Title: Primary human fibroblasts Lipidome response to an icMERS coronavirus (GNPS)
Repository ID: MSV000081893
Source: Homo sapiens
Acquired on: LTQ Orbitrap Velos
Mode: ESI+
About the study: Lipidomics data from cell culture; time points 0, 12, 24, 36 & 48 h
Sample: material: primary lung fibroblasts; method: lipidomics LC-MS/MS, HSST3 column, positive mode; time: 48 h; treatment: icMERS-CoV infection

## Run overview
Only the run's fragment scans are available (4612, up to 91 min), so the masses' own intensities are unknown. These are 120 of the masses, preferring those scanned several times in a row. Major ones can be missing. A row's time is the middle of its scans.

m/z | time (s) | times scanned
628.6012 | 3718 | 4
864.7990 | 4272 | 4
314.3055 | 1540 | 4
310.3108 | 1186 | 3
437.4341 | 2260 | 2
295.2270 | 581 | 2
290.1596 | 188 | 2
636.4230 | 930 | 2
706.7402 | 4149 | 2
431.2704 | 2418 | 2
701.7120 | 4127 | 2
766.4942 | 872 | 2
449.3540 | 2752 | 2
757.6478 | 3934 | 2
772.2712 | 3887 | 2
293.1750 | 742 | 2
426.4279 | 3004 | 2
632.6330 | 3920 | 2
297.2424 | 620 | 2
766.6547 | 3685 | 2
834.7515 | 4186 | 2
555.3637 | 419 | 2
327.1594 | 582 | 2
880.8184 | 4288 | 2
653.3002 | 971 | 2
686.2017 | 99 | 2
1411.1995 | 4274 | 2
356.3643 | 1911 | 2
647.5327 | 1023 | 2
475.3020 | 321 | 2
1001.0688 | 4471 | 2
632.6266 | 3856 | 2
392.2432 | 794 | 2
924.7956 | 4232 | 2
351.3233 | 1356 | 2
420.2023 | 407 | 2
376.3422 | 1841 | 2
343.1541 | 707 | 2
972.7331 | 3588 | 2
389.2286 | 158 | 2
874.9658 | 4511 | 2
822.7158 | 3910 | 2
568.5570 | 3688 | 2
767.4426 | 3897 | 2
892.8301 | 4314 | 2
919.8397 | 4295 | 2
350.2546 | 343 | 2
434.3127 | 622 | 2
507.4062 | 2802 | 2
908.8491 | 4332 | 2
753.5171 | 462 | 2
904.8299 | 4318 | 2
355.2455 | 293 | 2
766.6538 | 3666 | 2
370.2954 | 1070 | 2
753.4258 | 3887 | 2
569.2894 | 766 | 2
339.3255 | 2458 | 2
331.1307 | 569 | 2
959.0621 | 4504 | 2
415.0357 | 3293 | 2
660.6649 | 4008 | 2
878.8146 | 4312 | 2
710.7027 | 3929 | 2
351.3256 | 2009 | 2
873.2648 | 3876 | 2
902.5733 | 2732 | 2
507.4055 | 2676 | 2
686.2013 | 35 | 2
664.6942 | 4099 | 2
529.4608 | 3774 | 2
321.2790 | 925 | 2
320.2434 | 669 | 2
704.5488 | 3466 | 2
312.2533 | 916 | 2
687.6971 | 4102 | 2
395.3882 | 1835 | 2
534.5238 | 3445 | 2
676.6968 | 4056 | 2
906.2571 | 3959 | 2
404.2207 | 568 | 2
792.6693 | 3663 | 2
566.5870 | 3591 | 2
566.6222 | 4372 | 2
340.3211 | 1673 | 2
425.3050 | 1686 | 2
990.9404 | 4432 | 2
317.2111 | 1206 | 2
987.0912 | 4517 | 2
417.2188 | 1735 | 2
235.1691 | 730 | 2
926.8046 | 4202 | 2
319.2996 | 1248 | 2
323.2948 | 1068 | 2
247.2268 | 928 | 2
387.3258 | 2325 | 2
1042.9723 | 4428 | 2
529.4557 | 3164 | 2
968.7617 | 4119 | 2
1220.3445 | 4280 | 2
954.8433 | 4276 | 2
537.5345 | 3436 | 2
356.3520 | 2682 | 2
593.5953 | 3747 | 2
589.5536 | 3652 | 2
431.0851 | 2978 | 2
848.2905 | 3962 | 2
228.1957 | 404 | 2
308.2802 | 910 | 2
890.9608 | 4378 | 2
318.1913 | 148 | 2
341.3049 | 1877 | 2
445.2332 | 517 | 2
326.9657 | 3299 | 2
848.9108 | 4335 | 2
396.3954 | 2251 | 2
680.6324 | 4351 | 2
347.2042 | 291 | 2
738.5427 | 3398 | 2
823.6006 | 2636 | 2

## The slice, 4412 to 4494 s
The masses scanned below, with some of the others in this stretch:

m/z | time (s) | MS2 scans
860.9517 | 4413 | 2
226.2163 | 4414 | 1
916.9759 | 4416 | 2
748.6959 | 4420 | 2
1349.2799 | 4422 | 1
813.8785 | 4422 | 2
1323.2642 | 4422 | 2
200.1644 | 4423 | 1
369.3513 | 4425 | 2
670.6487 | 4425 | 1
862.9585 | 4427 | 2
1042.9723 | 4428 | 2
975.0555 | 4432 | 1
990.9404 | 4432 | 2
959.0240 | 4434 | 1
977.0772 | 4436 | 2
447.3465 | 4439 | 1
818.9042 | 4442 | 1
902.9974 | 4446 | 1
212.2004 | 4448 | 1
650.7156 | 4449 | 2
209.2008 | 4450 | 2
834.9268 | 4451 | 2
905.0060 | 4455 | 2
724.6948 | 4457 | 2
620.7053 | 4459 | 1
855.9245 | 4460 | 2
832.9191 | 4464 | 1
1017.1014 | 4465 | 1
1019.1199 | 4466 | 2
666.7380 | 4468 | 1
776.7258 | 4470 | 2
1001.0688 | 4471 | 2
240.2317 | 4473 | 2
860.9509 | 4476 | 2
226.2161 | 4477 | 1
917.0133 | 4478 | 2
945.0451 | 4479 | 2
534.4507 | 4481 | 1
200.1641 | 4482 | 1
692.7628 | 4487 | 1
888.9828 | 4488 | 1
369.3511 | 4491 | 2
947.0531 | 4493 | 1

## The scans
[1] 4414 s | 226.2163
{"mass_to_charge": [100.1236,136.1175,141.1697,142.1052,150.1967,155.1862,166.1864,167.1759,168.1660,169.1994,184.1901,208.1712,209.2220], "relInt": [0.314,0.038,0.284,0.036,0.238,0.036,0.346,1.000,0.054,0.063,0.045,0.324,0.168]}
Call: Best ion formula, uncertain: C14H28NO+. A better scan would help confirm this. Some main peaks are unassigned, so the spectrum may be mixed.

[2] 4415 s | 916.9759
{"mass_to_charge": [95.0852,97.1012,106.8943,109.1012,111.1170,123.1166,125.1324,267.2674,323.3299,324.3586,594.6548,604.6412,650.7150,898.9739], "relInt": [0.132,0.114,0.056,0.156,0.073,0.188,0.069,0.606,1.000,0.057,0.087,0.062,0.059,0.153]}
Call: Low-mass fragments fit 125.1324 C9H17+, 123.1166 C9H15+, 111.1170 C8H15+, 109.1012 C8H13+, 97.1012 C7H13+, 95.0852 C7H11+.

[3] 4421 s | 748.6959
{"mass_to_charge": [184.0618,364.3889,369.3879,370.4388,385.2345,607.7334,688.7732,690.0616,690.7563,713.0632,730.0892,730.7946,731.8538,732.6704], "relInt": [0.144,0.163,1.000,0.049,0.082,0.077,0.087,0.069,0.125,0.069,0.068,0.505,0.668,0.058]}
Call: Best ion formula, uncertain: C51H90NO2+. A better scan would help confirm this. Some main peaks are unassigned, so the spectrum may be mixed.

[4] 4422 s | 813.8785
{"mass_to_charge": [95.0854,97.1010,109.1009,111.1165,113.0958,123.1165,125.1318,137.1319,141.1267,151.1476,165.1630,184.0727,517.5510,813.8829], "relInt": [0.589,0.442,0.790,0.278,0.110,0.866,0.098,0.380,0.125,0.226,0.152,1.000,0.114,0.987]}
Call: Low-mass fragments fit 165.1630 C12H21+, 151.1476 C11H19+, 137.1319 C10H17+, 125.1318 C9H17+, 123.1165 C9H15+, 111.1165 C8H15+, 109.1009 C8H13+, 97.1010 C7H13+, 95.0854 C7H11+.

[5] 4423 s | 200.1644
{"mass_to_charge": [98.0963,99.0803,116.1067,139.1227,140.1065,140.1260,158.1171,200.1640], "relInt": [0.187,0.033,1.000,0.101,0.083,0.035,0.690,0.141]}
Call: C11H22NO2+; most likely C11H21NO2 as [M+H]+. No structure assigned. Estimated probability 0.74.
Peaks: 98.0963 = C6H12N+ (C5H10O2 lost) | 116.1067 = C6H14NO+ (C5H8O lost) | 140.1065 = C8H14NO+ (C3H8O lost) | 158.1171 = C8H16NO2+ (C3H6 lost) | 200.1640 = C11H22NO2+ (precursor)

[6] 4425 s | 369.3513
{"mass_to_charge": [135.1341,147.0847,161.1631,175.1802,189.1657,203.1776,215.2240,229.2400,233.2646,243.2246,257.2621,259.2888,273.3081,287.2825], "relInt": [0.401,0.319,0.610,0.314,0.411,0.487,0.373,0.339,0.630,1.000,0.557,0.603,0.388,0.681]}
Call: Ion formula C27H45+; adduct and structure open. A better scan would help confirm this. Some main peaks are unassigned, so the spectrum may be mixed.

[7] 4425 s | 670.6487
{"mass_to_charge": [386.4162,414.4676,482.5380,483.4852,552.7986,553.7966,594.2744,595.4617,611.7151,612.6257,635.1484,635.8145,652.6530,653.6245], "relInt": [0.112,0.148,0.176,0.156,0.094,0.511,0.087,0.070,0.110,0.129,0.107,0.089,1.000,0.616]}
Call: C45H84NO2+; most likely C45H80O2 as [M+NH4]+. No structure assigned.

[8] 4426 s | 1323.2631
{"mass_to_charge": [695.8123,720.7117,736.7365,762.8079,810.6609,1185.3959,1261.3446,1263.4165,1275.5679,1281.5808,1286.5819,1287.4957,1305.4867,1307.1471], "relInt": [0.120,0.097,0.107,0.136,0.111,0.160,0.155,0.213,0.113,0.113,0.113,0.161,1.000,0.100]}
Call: Best ion formula, uncertain: C90H164NO4+. This ion alone may not settle the call.

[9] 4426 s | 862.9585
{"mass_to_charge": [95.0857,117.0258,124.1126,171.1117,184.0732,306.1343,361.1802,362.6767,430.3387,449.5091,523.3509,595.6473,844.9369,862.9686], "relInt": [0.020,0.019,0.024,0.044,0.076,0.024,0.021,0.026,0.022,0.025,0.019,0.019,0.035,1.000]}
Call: Low-mass fragments fit 124.1126 C8H14N+, 95.0857 C7H11+.

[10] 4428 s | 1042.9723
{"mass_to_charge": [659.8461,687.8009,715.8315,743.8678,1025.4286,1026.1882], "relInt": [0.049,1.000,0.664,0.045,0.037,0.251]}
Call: Best ion formula, uncertain: C67H128NO6+. A better scan would help confirm this.

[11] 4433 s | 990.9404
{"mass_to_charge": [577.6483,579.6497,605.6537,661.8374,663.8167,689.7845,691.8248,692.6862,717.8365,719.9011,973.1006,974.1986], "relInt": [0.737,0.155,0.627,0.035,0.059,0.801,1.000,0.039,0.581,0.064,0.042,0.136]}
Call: Best ion formula, uncertain: C63H124NO6+. Estimated probability 0.83.
Peaks: 605.6537 = C42H85O+ | 689.7845 = C49H101+

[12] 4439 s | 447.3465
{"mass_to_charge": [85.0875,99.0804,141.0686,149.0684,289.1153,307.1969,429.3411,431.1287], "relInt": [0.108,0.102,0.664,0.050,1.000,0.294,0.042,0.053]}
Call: Best ion formula, uncertain: C28H47O4+. A better scan would help confirm this. Some main peaks are unassigned, so the spectrum may be mixed.

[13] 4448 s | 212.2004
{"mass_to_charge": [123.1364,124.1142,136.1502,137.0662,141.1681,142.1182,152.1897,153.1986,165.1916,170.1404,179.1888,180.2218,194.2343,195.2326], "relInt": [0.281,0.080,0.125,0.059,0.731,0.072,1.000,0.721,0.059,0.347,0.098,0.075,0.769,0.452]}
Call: Best ion formula, uncertain: C13H26NO+. Some main peaks are unassigned, so the spectrum may be mixed.

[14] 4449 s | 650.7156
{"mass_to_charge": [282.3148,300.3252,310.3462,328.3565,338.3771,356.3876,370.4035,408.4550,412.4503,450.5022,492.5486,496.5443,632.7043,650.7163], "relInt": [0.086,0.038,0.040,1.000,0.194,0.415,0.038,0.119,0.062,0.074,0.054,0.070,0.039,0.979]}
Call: Best ion formula, uncertain: C44H92NO+. Estimated probability 0.68.
Peaks: 282.3148 = C19H40N+ | 328.3565 = C21H46NO+ | 338.3771 = C23H48N+ | 356.3876 = C23H50NO+ | 408.4550 = C28H58N+ | 412.4503 = C27H58NO+ | 450.5022 = C31H64N+ | 492.5486 = C34H70N+ (C10H22O lost) | 496.5443 = C33H70NO+ (C11H22 lost) | 650.7163 = C44H92NO+ (precursor)

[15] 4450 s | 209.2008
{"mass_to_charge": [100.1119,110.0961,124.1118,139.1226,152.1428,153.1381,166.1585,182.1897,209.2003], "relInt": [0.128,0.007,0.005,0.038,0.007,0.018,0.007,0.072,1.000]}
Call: C13H25N2+; most likely C13H24N2 as [M+H]+. No structure assigned. Estimated probability 0.82.
Peaks: 100.1119 = C6H14N+ (C7H11N lost) | 110.0961 = C7H12N+ (C6H13N lost) | 124.1118 = C8H14N+ (C5H11N lost) | 139.1226 = C8H15N2+ (C5H10 lost) | 152.1428 = C10H18N+ (C3H7N lost) | 153.1381 = C9H17N2+ (C4H8 lost) | 166.1585 = C11H20N+ (C2H5N lost) | 182.1897 = C12H24N+ (HCN lost) | 209.2003 = C13H25N2+ (precursor)

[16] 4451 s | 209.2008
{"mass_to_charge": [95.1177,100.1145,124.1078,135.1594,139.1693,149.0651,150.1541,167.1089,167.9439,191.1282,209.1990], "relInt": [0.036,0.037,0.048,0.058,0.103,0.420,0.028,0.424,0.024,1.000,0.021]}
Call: Ion formula C13H25N2+; adduct and structure open. A better scan would help confirm this. Some main peaks are unassigned, so the spectrum may be mixed.

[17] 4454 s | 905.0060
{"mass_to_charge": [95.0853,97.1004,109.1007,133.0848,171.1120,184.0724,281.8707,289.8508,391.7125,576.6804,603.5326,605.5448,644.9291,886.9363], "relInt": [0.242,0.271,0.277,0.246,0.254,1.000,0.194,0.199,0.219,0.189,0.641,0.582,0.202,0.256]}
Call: Low-mass fragments fit 109.1007 C8H13+, 97.1004 C7H13+, 95.0853 C7H11+.

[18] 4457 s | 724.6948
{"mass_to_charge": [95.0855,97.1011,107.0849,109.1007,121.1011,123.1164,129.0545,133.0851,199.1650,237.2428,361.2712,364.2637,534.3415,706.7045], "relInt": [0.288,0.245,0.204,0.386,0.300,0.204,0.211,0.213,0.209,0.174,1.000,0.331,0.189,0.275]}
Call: Best ion formula, uncertain: C49H90NO2+.

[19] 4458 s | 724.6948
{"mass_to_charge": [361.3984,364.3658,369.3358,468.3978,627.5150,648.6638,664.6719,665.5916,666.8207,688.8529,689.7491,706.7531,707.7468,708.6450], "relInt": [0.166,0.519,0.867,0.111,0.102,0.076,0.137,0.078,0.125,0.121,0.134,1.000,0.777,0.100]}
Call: Best ion formula, uncertain: C49H90NO2+.

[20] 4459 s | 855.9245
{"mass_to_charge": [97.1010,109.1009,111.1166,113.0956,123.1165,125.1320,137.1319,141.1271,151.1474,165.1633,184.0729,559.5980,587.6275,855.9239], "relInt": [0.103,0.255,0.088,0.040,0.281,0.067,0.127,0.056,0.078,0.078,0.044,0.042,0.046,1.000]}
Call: Low-mass fragments fit 165.1633 C12H21+, 151.1474 C11H19+, 137.1319 C10H17+, 125.1320 C9H17+, 123.1165 C9H15+, 111.1166 C8H15+, 109.1009 C8H13+, 97.1010 C7H13+.

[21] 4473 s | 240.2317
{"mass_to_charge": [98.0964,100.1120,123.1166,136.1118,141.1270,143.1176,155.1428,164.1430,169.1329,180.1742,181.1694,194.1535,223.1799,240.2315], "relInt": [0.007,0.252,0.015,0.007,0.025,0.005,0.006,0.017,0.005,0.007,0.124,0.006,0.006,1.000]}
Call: Best ion formula, uncertain: C15H30NO+. Estimated probability 0.64.
Peaks: 100.1120 = C6H14N+ (C9H16O lost) | 123.1166 = C9H15+ (C6H15NO lost) | 141.1270 = C9H17O+ (C6H13N lost) | 240.2315 = C15H30NO+ (precursor)

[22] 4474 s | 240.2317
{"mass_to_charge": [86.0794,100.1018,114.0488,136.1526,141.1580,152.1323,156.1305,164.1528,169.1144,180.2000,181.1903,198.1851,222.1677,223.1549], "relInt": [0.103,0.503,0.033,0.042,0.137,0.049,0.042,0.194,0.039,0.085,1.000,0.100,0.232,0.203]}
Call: Best ion formula, uncertain: C15H30NO+. Some main peaks are unassigned, so the spectrum may be mixed.

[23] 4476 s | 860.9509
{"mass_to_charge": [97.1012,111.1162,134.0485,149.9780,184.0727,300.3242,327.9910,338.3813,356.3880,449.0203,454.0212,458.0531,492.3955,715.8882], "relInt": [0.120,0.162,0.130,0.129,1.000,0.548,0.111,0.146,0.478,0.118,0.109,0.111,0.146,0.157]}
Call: Low-mass fragments fit 111.1162 C8H15+, 97.1012 C7H13+.

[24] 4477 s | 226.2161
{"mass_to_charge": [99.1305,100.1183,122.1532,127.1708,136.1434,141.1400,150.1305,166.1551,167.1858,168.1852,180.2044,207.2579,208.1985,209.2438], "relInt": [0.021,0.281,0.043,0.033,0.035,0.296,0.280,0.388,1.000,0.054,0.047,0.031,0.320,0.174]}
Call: Best ion formula, uncertain: C14H28NO+. A better scan would help confirm this. Some main peaks are unassigned, so the spectrum may be mixed.

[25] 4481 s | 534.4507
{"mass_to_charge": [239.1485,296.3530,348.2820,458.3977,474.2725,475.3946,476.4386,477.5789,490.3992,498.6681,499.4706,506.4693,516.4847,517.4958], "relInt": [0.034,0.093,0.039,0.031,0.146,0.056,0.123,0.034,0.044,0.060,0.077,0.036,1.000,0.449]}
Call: Best ion formula, uncertain: C33H60NO4+. A better scan would help confirm this.

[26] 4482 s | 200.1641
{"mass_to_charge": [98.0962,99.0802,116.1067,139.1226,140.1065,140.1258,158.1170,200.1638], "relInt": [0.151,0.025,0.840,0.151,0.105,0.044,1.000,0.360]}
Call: C11H22NO2+; most likely C11H21NO2 as [M+H]+. No structure assigned. Estimated probability 0.74.
Peaks: 98.0962 = C6H12N+ (C5H10O2 lost) | 116.1067 = C6H14NO+ (C5H8O lost) | 140.1065 = C8H14NO+ (C3H8O lost) | 158.1170 = C8H16NO2+ (C3H6 lost) | 200.1638 = C11H22NO2+ (precursor)

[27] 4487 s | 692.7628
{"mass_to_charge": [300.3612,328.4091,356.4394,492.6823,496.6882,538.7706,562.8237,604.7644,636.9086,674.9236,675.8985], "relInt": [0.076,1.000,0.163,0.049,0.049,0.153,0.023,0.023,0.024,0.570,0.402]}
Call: Likely inorganic or metal-containing ion. A better scan would help confirm this. Estimated probability 0.76.

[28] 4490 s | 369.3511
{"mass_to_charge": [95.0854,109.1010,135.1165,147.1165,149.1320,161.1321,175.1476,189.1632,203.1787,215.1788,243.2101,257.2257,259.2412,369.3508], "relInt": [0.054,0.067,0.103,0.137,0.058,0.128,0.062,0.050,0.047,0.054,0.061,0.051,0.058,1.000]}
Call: Ion formula C27H45+; adduct and structure open. Estimated probability 1.00.
Peaks: 95.0854 = C7H11+ | 109.1010 = C8H13+ | 135.1165 = C10H15+ | 147.1165 = C11H15+ | 149.1320 = C11H17+ | 161.1321 = C12H17+ | 175.1476 = C13H19+ (C14H26 lost) | 189.1632 = C14H21+ (C13H24 lost) | 203.1787 = C15H23+ (C12H22 lost) | 215.1788 = C16H23+ (C11H22 lost) | 243.2101 = C18H27+ (C9H18 lost) | 257.2257 = C19H29+ (C8H16 lost) | 259.2412 = C19H31+ (C8H14 lost) | 369.3508 = C27H45+ (precursor)

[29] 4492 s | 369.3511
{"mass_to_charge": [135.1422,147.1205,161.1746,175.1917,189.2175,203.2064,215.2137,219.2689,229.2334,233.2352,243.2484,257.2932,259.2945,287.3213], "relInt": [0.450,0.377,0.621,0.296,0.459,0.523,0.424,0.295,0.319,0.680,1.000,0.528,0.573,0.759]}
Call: Ion formula C27H45+; adduct and structure open. A better scan would help confirm this. Some main peaks are unassigned, so the spectrum may be mixed.

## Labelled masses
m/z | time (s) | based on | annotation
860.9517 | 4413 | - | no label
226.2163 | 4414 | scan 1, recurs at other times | tentatively C14H28NO+ (the spectrum may be mixed) (perhaps background, or a peak's tail)
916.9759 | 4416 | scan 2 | no label
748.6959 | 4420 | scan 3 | tentatively C51H90NO2+ (the spectrum may be mixed)
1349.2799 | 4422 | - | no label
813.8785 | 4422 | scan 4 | no label
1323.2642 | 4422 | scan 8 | tentatively C90H164NO4+
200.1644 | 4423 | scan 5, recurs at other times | probably C11H21NO2 [M+H]+ (perhaps background, or a peak's tail)
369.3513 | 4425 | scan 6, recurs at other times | probably C27H45+ (the spectrum may be mixed) (perhaps background, or a peak's tail)
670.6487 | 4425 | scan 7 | probably C45H80O2 [M+NH4]+
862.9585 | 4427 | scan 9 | no label
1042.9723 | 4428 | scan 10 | tentatively C67H128NO6+
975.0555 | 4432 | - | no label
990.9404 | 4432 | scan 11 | tentatively C63H124NO6+
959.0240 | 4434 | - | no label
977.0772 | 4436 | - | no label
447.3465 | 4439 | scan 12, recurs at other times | tentatively C28H47O4+ (the spectrum may be mixed) (perhaps background, or a peak's tail)
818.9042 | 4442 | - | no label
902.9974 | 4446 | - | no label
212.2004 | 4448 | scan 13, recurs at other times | tentatively C13H26NO+ (the spectrum may be mixed) (perhaps background, or a peak's tail)
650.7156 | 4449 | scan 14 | tentatively C44H92NO+
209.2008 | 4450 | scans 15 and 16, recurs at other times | probably C13H24N2 [M+H]+ (perhaps background, or a peak's tail)
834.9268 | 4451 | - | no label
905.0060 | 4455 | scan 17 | no label
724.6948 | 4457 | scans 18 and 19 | tentatively C49H90NO2+
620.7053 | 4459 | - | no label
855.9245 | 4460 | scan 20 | no label
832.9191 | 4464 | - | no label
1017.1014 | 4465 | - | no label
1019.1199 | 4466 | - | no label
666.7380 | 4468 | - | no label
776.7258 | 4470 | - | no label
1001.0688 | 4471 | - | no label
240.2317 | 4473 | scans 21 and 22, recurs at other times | tentatively C15H30NO+ (perhaps background, or a peak's tail)
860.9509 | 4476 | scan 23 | no label
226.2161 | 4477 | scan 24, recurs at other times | tentatively C14H28NO+ (the spectrum may be mixed) (perhaps background, or a peak's tail)
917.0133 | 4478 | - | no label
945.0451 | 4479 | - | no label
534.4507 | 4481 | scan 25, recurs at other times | tentatively C33H60NO4+ (perhaps background, or a peak's tail)
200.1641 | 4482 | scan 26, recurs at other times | probably C11H21NO2 [M+H]+ (perhaps background, or a peak's tail)
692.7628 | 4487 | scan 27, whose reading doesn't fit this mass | no label
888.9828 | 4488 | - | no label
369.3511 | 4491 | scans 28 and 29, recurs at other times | C27H45+ (perhaps background, or a peak's tail)
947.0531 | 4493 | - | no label